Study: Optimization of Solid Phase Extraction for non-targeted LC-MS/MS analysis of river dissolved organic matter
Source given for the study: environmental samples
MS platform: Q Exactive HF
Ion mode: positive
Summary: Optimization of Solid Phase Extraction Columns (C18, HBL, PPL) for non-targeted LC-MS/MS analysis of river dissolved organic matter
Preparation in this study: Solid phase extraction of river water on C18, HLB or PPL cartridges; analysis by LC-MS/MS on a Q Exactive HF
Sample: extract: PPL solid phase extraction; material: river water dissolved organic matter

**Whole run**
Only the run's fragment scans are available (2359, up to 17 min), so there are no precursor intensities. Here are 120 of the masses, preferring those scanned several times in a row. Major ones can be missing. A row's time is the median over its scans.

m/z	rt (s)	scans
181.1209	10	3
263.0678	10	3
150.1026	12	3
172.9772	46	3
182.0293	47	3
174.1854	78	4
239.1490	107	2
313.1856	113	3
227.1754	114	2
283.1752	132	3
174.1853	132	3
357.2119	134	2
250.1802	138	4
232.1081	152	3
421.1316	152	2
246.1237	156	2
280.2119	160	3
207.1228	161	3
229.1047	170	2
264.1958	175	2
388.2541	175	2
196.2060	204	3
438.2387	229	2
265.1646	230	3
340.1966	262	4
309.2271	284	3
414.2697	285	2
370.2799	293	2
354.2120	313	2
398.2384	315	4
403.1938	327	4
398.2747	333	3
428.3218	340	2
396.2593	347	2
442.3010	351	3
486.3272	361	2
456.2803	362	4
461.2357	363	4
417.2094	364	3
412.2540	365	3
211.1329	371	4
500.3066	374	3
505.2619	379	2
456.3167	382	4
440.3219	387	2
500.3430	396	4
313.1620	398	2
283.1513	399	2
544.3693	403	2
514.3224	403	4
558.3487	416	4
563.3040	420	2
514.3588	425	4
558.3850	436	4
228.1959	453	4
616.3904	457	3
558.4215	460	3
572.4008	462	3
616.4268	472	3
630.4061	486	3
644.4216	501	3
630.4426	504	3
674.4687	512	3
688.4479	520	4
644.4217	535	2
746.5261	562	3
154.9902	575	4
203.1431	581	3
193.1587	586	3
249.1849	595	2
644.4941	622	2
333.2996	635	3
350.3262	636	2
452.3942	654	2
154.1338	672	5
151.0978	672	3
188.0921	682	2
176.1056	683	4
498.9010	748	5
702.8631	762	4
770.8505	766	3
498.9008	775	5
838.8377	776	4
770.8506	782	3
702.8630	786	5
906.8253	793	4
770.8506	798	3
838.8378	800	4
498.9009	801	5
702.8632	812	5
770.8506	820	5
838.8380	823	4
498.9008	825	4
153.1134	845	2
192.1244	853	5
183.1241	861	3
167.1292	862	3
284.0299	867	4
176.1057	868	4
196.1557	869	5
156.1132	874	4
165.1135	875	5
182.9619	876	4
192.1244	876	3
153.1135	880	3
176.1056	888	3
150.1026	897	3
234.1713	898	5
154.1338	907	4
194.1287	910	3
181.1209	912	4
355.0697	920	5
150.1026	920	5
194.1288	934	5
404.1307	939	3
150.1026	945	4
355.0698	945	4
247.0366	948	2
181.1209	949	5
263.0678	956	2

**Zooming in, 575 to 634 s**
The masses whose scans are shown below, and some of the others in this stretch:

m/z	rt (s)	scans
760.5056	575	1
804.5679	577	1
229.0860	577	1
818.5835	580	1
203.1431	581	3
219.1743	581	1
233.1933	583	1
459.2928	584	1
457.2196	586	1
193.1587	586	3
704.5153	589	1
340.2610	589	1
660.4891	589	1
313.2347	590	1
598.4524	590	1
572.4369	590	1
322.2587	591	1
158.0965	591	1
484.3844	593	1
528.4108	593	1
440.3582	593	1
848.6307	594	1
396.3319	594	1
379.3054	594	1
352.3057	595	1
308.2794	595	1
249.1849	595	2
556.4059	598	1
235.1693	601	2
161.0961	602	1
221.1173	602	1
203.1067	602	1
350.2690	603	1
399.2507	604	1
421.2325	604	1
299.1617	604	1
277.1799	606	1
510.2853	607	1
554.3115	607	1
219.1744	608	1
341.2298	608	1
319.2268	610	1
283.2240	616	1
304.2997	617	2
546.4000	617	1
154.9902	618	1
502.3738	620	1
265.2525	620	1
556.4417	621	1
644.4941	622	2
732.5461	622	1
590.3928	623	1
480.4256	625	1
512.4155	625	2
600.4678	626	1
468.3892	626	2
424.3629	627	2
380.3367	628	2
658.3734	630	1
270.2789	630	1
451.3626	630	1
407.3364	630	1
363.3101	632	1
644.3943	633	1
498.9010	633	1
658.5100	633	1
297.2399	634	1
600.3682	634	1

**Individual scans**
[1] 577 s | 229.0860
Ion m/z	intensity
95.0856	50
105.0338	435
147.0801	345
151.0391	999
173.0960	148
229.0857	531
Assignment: Tentatively oxybenzone, COc1ccc(C(=O)c2ccccc2)c(O)c1 (C14H12O3, [M+H]+). Estimated probability 0.51.
Peak formulas, by exact mass: 105.0338 = C7H5O+ | 147.0801 = C10H11O+ (C4H2O2 lost) | 151.0391 = C8H7O3+ (C6H6 lost) | 173.0960 = C12H13O+ (C2O2 lost) | 229.0857 = C14H13O3+ precursor
Possible structures for C14H12O3 [M+H]+ (probability): oxybenzone, COc1ccc(C(=O)c2ccccc2)c(O)c1 51% | (2-hydroxy-5-methoxyphenyl)-phenylmethanone, COc1ccc(O)c(C(=O)c2ccccc2)c1 3% | something else 46%

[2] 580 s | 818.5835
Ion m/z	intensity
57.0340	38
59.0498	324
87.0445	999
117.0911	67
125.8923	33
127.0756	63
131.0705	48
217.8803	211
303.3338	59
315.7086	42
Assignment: Fragments with one fitting formula: 127.0756 C7H11O2+, 117.0911 C6H13O2+, 87.0445 C4H7O2+. No formula scored well. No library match.

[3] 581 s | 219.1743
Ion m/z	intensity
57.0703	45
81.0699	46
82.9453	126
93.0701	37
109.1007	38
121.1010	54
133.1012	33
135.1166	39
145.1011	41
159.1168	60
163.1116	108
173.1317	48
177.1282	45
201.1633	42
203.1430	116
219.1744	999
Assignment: C15H23O+; most likely C15H22O as [M+H]+. No structure assigned. Estimated probability 0.70.
Peak formulas, by exact mass: 57.0703 = C4H9+ | 81.0699 = C6H9+ | 93.0701 = C7H9+ | 109.1007 = C8H13+ | 121.1010 = C9H13+ (C6H10O lost) | 133.1012 = C10H13+ (C5H10O lost) | 135.1166 = C10H15+ (C5H8O lost) | 145.1011 = C11H13+ (C4H10O lost) | 159.1168 = C12H15+ (C3H8O lost) | 163.1116 = C11H15O+ (C4H8 lost) | 177.1282 = C12H17O+ (C3H6 lost) | 201.1633 = C15H21+ (H2O lost) | 203.1430 = C14H19O+ (CH4 lost) | 219.1744 = C15H23O+ precursor

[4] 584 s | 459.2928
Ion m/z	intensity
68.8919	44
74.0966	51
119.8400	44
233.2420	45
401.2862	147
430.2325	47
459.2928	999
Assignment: Ion formula probably C22H44NaO8+.

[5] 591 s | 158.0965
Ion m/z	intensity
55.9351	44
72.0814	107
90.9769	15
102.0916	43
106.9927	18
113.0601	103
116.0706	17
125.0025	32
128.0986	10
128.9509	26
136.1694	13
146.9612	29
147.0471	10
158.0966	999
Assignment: Ion formula probably C11H12N+. Possibly formed in the source.

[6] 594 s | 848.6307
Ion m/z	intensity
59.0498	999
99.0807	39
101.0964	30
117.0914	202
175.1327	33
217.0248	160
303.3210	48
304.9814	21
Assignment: [M+NH4]+ of C42H86O15, probably CC(O)COC(C)COC(C)COC(C)COC(C)COC(C)COC(C)COC(C)COC(C)COC(C)COC(C)COC(C)COC(C)COC(C)CO. Estimated probability 0.78. Class: Organooxygen compounds.
Peak formulas, by exact mass: 59.0498 = C3H7O+ | 117.0914 = C6H13O2+
Possible structures for C42H86O15 [M+NH4]+ (probability): CC(O)COC(C)COC(C)COC(C)COC(C)COC(C)COC(C)COC(C)COC(C)COC(C)COC(C)COC(C)COC(C)COC(C)CO 78% | something else 22%

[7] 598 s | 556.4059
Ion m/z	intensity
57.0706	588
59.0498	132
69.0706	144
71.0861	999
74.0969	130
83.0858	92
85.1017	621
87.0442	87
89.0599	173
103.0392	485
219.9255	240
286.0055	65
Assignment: C27H58NO10+; most likely C27H54O10 as [M+NH4]+. No structure assigned. Estimated probability 0.95.
Peak formulas, by exact mass: 57.0706 = C4H9+ | 59.0498 = C3H7O+ | 69.0706 = C5H9+ | 71.0861 = C5H11+ | 83.0858 = C6H11+ | 85.1017 = C6H13+ | 87.0442 = C4H7O2+ | 89.0599 = C4H9O2+ | 103.0392 = C4H7O3+

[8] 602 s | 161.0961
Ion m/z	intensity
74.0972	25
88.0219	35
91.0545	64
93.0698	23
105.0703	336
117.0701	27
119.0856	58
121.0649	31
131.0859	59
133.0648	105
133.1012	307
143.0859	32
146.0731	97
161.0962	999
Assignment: Ion formula C11H13O+; adduct and structure open. Estimated probability 1.00.
Peak formulas, by exact mass: 91.0545 = C7H7+ (C4H6O lost) | 93.0698 = C7H9+ (C4H4O lost) | 105.0703 = C8H9+ (C3H4O lost) | 117.0701 = C9H9+ (C2H4O lost) | 119.0856 = C9H11+ (C2H2O lost) | 121.0649 = C8H9O+ (C3H4 lost) | 131.0859 = C10H11+ (CH2O lost) | 133.0648 = C9H9O+ (C2H4 lost) | 133.1012 = C10H13+ (CO lost) | 143.0859 = C11H11+ (H2O lost) | 146.0731 = C10H10O+• | 161.0962 = C11H13O+ precursor

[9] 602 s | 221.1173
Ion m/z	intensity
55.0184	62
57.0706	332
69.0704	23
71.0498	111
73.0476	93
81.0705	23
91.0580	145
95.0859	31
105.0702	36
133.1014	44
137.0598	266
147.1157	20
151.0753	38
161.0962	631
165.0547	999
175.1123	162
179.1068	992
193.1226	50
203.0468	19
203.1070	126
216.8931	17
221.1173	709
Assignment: Ion formula C13H17O3+; adduct and structure open. Estimated probability 1.00.
Peak formulas, by exact mass: 55.0184 = C3H3O+ | 57.0706 = C4H9+ | 71.0498 = C4H7O+ | 133.1014 = C10H13+ (C3H4O3 lost) | 137.0598 = C8H9O2+ (C5H8O lost) | 161.0962 = C11H13O+ (C2H4O2 lost) | 165.0547 = C9H9O3+ (C4H8 lost) | 175.1123 = C12H15O+ (CH2O2 lost) | 179.1068 = C11H15O2+ (C2H2O lost) | 193.1226 = C12H17O2+ (CO lost) | 203.1070 = C13H15O2+ (H2O lost) | 221.1173 = C13H17O3+ precursor

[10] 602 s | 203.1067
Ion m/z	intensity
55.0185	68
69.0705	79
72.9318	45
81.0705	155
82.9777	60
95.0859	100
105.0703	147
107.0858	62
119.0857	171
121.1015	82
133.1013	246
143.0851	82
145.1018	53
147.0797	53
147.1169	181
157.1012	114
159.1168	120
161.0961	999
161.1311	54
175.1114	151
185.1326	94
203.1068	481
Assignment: Ion formula C13H15O2+; adduct and structure open. Estimated probability 1.00.
Peak formulas, by exact mass: 55.0185 = C3H3O+ | 69.0705 = C5H9+ | 81.0705 = C6H9+ | 95.0859 = C7H11+ | 105.0703 = C8H9+ (C5H6O2 lost) | 107.0858 = C8H11+ (C5H4O2 lost) | 119.0857 = C9H11+ (C4H4O2 lost) | 121.1015 = C9H13+ (C4H2O2 lost) | 133.1013 = C10H13+ (C3H2O2 lost) | 143.0851 = C11H11+ (C2H4O2 lost) | 145.1018 = C11H13+ (C2H2O2 lost) | 147.0797 = C10H11O+ (C3H4O lost) | 147.1169 = C11H15+ (C2O2 lost) | 157.1012 = C12H13+ (CH2O2 lost) | 159.1168 = C12H15+ (CO2 lost) | 161.0961 = C11H13O+ (C2H2O lost) | 175.1114 = C12H15O+ (CO lost) | 203.1068 = C13H15O2+ precursor

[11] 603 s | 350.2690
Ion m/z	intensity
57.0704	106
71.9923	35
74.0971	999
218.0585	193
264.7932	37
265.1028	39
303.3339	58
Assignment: Ion formula C21H36NO3+; adduct and structure open. Estimated probability 0.98.
Peak formulas, by exact mass: 57.0704 = C4H9+ | 74.0971 = C4H12N+

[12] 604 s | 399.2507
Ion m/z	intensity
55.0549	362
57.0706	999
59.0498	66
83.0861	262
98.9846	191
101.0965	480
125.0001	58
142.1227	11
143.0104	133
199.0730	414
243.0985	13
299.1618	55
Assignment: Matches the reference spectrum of Tri(butoxyethyl)phosphate. Formula C18H39O7P, ion [M+H]+, structure O(CCOCCCC)P(=O)(OCCOCCCC)OCCOCCCC.
Peak formulas, by exact mass: 55.0549 = C4H7+ | 57.0706 = C4H9+ | 59.0498 = C3H7O+ | 83.0861 = C6H11+ | 98.9846 = H4O4P+ | 101.0965 = C6H13O+ | 125.0001 = C2H6O4P+ | 143.0104 = C2H8O5P+ | 199.0730 = C6H16O5P+ | 299.1618 = C12H28O6P+

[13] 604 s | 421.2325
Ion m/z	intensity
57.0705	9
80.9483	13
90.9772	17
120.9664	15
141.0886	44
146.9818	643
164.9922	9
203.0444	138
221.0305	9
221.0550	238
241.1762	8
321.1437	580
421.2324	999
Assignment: Appears at about the same time as scan 12, and the two masses fit one molecule, C18H39O7P, as [M+H]+ there and [M+Na]+ here. The ion is then C18H39NaO7P+.
Peak formulas, by exact mass: 141.0886 = C6H14NaO2+ | 146.9818 = C2H5NaO4P+ | 203.0444 = C6H13NaO4P+ | 221.0550 = C6H15NaO5P+ | 321.1437 = C12H27NaO6P+ | 421.2324 = C18H39NaO7P+ precursor
Possible structures for C18H39O7P [M+Na]+ (probability): Tri(butoxyethyl)phosphate, CCCCOCCOP(=O)(OCCOCCCC)OCCOCCCC 17% | something else 83%

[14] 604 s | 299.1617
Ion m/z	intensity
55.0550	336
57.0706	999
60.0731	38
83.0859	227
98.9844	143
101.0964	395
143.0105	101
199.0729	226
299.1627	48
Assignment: Bis(2-butoxyethyl) hydrogen phosphate, C12H27O6P, [M+H]+, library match (level 2). SMILES CCCCOCCOP(=O)(O)OCCOCCCC.
Peak formulas, by exact mass: 55.0550 = C4H7+ | 57.0706 = C4H9+ (*CCCC) | 83.0859 = C6H11+ | 98.9844 = H4O4P+ | 101.0964 = C6H13O+ (*CCOCCCC) | 143.0105 = C2H8O5P+ | 199.0729 = C6H16O5P+ (*OP(=O)(O)OCCOCCCC) | 299.1627 = C12H28O6P+ precursor

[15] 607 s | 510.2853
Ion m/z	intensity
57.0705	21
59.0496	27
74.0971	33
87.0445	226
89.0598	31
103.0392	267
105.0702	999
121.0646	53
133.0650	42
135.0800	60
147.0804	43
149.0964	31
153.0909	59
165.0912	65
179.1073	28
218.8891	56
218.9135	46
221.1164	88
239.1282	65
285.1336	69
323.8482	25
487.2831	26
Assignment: Candidate ion formulas, none certain: C30H40NO6+, score 0.65. Assuming C30H40NO6+: peaks explained: 285.1336 C14H21O6+, 239.1282 C13H19O4+, 165.0912 C10H13O2+, 153.0909 C9H13O2+, 147.0804 C10H11O+, 135.0800 C9H11O+, 133.0650 C9H9O+, 121.0646 C8H9O+, 105.0702 C8H9+, 103.0392 C4H7O3+, 87.0445 C4H7O2+. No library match.

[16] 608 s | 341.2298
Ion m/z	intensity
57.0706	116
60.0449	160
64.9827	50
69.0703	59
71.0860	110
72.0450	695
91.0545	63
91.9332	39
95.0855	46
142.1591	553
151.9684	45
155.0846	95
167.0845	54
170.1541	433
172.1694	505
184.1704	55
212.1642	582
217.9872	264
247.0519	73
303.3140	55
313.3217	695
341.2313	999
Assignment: Fragments with one fitting formula: 172.1694 C10H22NO+, 170.1541 C10H20NO+, 142.1591 C9H20N+, 95.0855 C7H11+, 91.0545 C7H7+, 71.0860 C5H11+, 69.0703 C5H9+, 60.0449 C2H6NO+. No formula scored well. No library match.

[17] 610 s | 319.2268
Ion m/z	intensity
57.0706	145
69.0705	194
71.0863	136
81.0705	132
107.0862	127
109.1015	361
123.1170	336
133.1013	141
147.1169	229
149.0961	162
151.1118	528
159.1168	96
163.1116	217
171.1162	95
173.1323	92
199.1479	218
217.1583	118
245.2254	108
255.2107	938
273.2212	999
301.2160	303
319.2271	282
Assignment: Ion formula C20H31O3+; adduct and structure open. Estimated probability 1.00. Class: Prenol lipids.
Peak formulas, by exact mass: 57.0706 = C4H9+ | 69.0705 = C5H9+ | 71.0863 = C5H11+ | 81.0705 = C6H9+ | 107.0862 = C8H11+ | 109.1015 = C8H13+ | 123.1170 = C9H15+ | 133.1013 = C10H13+ | 147.1169 = C11H15+ | 149.0961 = C10H13O+ | 151.1118 = C10H15O+ | 159.1168 = C12H15+ | 163.1116 = C11H15O+ | 171.1162 = C13H15+ | 173.1323 = C13H17+ | 199.1479 = C15H19+ | 217.1583 = C15H21O+ | 255.2107 = C19H27+ (CH2O2 + H2O lost) | 273.2212 = C19H29O+ (CH2O2 lost) | 301.2160 = C20H29O2+ (H2O lost) | 319.2271 = C20H31O3+ precursor

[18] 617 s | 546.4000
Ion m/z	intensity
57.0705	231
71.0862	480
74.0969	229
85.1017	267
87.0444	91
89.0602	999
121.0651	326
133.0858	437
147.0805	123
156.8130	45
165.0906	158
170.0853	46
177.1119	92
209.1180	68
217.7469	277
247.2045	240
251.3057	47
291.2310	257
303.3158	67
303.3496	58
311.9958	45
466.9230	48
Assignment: Ion formula C29H56NO8+; adduct and structure open. Estimated probability 1.00.
Peak formulas, by exact mass: 57.0705 = C4H9+ | 71.0862 = C5H11+ | 85.1017 = C6H13+ | 87.0444 = C4H7O2+ | 121.0651 = C8H9O+ | 147.0805 = C10H11O+ | 165.0906 = C10H13O2+ | 209.1180 = C12H17O3+

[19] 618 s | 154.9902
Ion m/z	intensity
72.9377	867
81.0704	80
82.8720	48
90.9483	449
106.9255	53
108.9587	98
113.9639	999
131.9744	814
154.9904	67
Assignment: Reads as inorganic or metal-containing ion. Estimated probability 0.80.

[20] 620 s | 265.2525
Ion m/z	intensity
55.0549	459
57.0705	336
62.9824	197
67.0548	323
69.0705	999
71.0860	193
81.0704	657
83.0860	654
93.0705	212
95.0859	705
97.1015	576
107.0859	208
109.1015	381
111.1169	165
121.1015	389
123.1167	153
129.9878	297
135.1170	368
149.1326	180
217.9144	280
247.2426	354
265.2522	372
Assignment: C18H33O+; most likely C18H34O2 as [M+H-H2O]+. No structure assigned. Estimated probability 0.92. Class: Fatty Acyls.
Peak formulas, by exact mass: 55.0549 = C4H7+ | 57.0705 = C4H9+ | 67.0548 = C5H7+ | 69.0705 = C5H9+ | 71.0860 = C5H11+ | 81.0704 = C6H9+ | 83.0860 = C6H11+ | 93.0705 = C7H9+ | 95.0859 = C7H11+ | 97.1015 = C7H13+ | 107.0859 = C8H11+ | 109.1015 = C8H13+ | 111.1169 = C8H15+ | 121.1015 = C9H13+ | 123.1167 = C9H15+ | 135.1170 = C10H15+ | 149.1326 = C11H17+ | 247.2426 = C18H31+ (H2O lost) | 265.2522 = C18H33O+ precursor

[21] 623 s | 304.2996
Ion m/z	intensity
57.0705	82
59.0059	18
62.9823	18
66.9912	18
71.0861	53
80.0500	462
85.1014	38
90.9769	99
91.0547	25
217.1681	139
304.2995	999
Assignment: [M]+ of C21H38N: Cetylpyridinium, CCCCCCCCCCCCCCCC[n+]1ccccc1, or an isomer much like it. Estimated probability 0.90.
Peak formulas, by exact mass: 57.0705 = C4H9+ | 71.0861 = C5H11+ | 80.0500 = C5H6N+ | 85.1014 = C6H13+ | 91.0547 = C7H7+ | 304.2995 = C21H38N+ precursor

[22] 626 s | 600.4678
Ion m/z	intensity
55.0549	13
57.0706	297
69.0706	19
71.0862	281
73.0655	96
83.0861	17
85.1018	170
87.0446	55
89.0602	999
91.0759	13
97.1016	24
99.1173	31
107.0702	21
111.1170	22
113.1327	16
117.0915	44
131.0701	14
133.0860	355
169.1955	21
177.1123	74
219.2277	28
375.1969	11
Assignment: Polidocanol, C30H62O10, [M+NH4]+, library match (level 2). SMILES CCCCCCCCCCCCOCCOCCOCCOCCOCCOCCOCCOCCOCCO Chain isomers are possible.
Peak formulas, by exact mass: 55.0549 = C4H7+ | 57.0706 = C4H9+ | 69.0706 = C5H9+ | 71.0862 = C5H11+ | 73.0655 = C4H9O+ | 83.0861 = C6H11+ | 85.1018 = C6H13+ | 87.0446 = C4H7O2+ | 89.0602 = C4H9O2+ | 91.0759 = C4H11O2+ | 97.1016 = C7H13+ | 99.1173 = C7H15+ | 107.0702 = C4H11O3+ | 111.1170 = C8H15+ | 113.1327 = C8H17+ | 117.0915 = C6H13O2+ | 131.0701 = C6H11O3+ | 133.0860 = C6H13O3+ | 169.1955 = C12H25+ | 177.1123 = C8H17O4+

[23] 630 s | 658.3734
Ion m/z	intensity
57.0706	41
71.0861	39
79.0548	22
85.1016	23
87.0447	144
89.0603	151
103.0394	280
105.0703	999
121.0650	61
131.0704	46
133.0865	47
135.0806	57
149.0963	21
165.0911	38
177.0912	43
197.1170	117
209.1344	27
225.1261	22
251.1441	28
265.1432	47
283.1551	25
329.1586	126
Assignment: Fragments with one fitting formula: 135.0806 C9H11O+, 121.0650 C8H9O+, 105.0703 C8H9+, 103.0394 C4H7O3+, 89.0603 C4H9O2+, 87.0447 C4H7O2+. Possible markers: 89.0603 (polyethylene glycol unit). No formula scored well. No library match.

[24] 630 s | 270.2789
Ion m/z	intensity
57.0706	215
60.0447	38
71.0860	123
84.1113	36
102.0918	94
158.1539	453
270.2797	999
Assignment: C17H36NO+; most likely C17H35NO as [M+H]+. No structure assigned. Estimated probability 0.96.
Peak formulas, by exact mass: 57.0706 = C4H9+ | 60.0447 = C2H6NO+ | 71.0860 = C5H11+ | 102.0918 = C5H12NO+ | 158.1539 = C9H20NO+ | 270.2797 = C17H36NO+ precursor
Possible structures for C17H35NO [M+H]+ (probability): N,N-bis(2-ethylhexyl)formamide, CCCCC(CC)CN(C=O)CC(CC)CCCC 28% | N,N-dioctylformamide, CCCCCCCCN(C=O)CCCCCCCC 6% | N-octylnonanamide, CCCCCCCCNC(=O)CCCCCCCC 4% | something else 62%

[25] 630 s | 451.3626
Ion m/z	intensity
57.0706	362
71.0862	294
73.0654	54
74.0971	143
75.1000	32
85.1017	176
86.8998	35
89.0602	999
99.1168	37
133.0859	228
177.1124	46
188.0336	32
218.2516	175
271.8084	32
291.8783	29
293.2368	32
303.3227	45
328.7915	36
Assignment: [M+H]+ of C24H50O7; a weak lead is Hexaethylene glycol monododecyl ether, CCCCCCCCCCCCOCCOCCOCCOCCOCCOCCO or something close to it. Estimated probability 0.54.
Peak formulas, by exact mass: 57.0706 = C4H9+ | 71.0862 = C5H11+ | 73.0654 = C4H9O+ | 85.1017 = C6H13+

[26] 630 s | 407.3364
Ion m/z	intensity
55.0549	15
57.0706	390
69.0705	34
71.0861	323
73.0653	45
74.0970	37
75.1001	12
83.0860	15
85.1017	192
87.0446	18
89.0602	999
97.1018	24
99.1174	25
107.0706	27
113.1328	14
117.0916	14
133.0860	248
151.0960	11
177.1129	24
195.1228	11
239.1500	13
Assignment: Putatively Laureth-5 (C22H46O6, [M+H]+): CCCCCCCCCCCCOCCOCCOCCOCCOCCO Branching and double-bond position are not determined by this spectrum.
Peak formulas, by exact mass: 57.0706 = C4H9+ | 69.0705 = C5H9+ | 71.0861 = C5H11+ | 73.0653 = C4H9O+ | 83.0860 = C6H11+ | 85.1017 = C6H13+ | 87.0446 = C4H7O2+ | 97.1018 = C7H13+ | 99.1174 = C7H15+ | 113.1328 = C8H17+ | 117.0916 = C6H13O2+ | 151.0960 = C6H15O4+ | 195.1228 = C8H19O5+ | 239.1500 = C10H23O6+

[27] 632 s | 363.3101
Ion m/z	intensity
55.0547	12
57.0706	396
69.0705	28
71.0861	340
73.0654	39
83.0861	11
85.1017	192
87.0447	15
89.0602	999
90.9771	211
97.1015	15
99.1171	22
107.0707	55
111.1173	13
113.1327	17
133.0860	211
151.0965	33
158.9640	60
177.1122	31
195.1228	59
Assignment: [M+H]+ of C20H42O5; probably 3,6,9,12-Tetraoxatetracosan-1-ol, CCCCCCCCCCCCOCCOCCOCCOCCO or a near isomer. Estimated probability 0.88.
Peak formulas, by exact mass: 57.0706 = C4H9+ | 71.0861 = C5H11+ | 85.1017 = C6H13+ | 107.0707 = C4H11O3+ | 195.1228 = C8H19O5+

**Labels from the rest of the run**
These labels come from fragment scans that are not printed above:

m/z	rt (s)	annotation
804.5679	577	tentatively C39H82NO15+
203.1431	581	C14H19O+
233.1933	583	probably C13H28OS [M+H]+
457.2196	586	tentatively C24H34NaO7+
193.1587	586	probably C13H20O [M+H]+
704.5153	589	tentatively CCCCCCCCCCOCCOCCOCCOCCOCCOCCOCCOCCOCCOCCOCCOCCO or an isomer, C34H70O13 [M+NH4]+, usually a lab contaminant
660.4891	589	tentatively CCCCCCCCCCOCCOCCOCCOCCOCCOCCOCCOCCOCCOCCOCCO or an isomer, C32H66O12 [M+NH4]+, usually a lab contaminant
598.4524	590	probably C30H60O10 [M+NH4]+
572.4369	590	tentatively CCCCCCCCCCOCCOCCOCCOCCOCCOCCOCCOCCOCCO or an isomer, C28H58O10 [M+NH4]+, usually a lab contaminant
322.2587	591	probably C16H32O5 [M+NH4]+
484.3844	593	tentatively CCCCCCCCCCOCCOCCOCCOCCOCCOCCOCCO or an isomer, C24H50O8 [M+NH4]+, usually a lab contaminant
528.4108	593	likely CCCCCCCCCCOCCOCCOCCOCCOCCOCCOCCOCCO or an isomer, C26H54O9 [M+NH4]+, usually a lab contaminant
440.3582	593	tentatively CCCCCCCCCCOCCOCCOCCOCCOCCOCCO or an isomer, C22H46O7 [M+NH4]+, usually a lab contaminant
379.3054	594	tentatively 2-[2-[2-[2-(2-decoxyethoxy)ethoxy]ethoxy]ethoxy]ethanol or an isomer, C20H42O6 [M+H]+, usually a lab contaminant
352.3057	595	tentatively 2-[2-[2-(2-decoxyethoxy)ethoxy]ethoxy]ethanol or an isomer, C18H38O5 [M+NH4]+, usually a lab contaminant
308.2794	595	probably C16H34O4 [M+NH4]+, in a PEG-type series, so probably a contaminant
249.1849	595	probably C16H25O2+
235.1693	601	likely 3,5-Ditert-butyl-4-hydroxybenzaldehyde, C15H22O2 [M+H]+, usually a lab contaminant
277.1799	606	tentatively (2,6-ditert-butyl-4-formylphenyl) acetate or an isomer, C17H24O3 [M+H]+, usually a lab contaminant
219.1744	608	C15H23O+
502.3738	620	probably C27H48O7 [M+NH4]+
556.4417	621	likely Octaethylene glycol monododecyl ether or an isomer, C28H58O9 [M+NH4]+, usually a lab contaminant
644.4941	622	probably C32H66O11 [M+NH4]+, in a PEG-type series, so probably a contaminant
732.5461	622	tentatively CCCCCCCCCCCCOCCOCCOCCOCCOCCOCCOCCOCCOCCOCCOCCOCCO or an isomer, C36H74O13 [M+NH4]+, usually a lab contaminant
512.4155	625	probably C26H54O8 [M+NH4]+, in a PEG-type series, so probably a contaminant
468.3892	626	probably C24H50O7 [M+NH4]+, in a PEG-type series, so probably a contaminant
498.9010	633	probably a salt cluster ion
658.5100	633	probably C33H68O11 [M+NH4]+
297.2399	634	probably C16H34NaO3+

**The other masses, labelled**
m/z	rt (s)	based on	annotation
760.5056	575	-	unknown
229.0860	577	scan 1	tentatively oxybenzone, C14H12O3 [M+H]+
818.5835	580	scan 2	unknown
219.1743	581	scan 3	probably C15H22O [M+H]+
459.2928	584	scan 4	tentatively C22H44NaO8+
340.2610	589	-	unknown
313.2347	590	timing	probably [M+Na]+ of the molecule that gives 308.2794 (C16H34O4), in a PEG-type series, so probably a contaminant
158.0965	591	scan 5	tentatively C11H12N+
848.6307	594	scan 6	likely CC(O)COC(C)COC(C)COC(C)COC(C)COC(C)COC(C)COC(C)COC(C)COC(C)COC(C)COC(C)COC(C)COC(C)CO, C42H86O15 [M+NH4]+, usually a lab contaminant
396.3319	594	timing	probably [M+NH4]+ of the molecule that gives 379.3054 (C20H42O6), usually a lab contaminant
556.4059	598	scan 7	probably C27H54O10 [M+NH4]+
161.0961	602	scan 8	C11H13O+
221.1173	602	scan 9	C13H17O3+
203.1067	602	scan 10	C13H15O2+
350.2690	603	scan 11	C21H36NO3+
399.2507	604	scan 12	putatively Tri(butoxyethyl)phosphate, C18H39O7P [M+H]+, usually a lab contaminant
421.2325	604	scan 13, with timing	probably [M+Na]+ of the molecule that gives 399.2507 (putatively Tri(butoxyethyl)phosphate), usually a lab contaminant
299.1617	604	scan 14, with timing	putatively Bis(2-butoxyethyl) hydrogen phosphate, C12H27O6P [M+H]+, usually a lab contaminant, though it may just be [M+Na]+ of the molecule that gives 277.1799 (tentatively (2,6-ditert-butyl-4-formylphenyl) acetate or an isomer), usually a lab contaminant
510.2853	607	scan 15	unknown
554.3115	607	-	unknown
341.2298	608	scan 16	unknown
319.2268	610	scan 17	C20H31O3+
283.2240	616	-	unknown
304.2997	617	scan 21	Cetylpyridinium or an isomer, C21H38N [M]+, usually a lab contaminant
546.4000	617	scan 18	C29H56NO8+
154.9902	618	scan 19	probably an inorganic or metal-containing ion
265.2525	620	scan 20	probably C18H34O2 [M+H-H2O]+
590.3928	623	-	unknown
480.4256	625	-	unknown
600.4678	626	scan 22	putatively Polidocanol or an isomer, C30H62O10 [M+NH4]+, usually a lab contaminant
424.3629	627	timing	probably [M+NH4]+ of the molecule that gives 407.3364 (putatively Laureth-5 or an isomer), usually a lab contaminant
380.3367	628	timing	probably [M+NH4]+ of the molecule that gives 363.3101 (likely 3,6,9,12-Tetraoxatetracosan-1-ol or an isomer), usually a lab contaminant
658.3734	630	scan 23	unknown
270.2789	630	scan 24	probably C17H35NO [M+H]+
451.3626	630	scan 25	tentatively Hexaethylene glycol monododecyl ether or an isomer, C24H50O7 [M+H]+, usually a lab contaminant
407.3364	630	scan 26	putatively Laureth-5 or an isomer, C22H46O6 [M+H]+, usually a lab contaminant
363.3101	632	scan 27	likely 3,6,9,12-Tetraoxatetracosan-1-ol or an isomer, C20H42O5 [M+H]+, usually a lab contaminant
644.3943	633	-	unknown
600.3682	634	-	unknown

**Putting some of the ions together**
- At 594 s, 2 masses probably come from one molecule, tentatively 2-[2-[2-[2-(2-decoxyethoxy)ethoxy]ethoxy]ethoxy]ethanol or an isomer (C20H42O6), usually a lab contaminant: 379.3054 [M+H]+ and 396.3319 [M+NH4]+.
- At 595 s, 2 masses probably come from one molecule, C16H34O4, in a PEG-type series, so probably a contaminant: 308.2794 [M+NH4]+ and 313.2347 [M+Na]+.
- At 604 s, 2 masses probably come from one molecule, putatively Tri(butoxyethyl)phosphate (C18H39O7P), usually a lab contaminant: 399.2507 [M+H]+ and 421.2325 [M+Na]+.
- At 630 s, 2 masses probably come from one molecule, putatively Laureth-5 or an isomer (C22H46O6), usually a lab contaminant: 407.3364 [M+H]+ and 424.3629 [M+NH4]+.
- At 632 s, 2 masses probably come from one molecule, likely 3,6,9,12-Tetraoxatetracosan-1-ol or an isomer (C20H42O5), usually a lab contaminant: 363.3101 [M+H]+ and 380.3367 [M+NH4]+.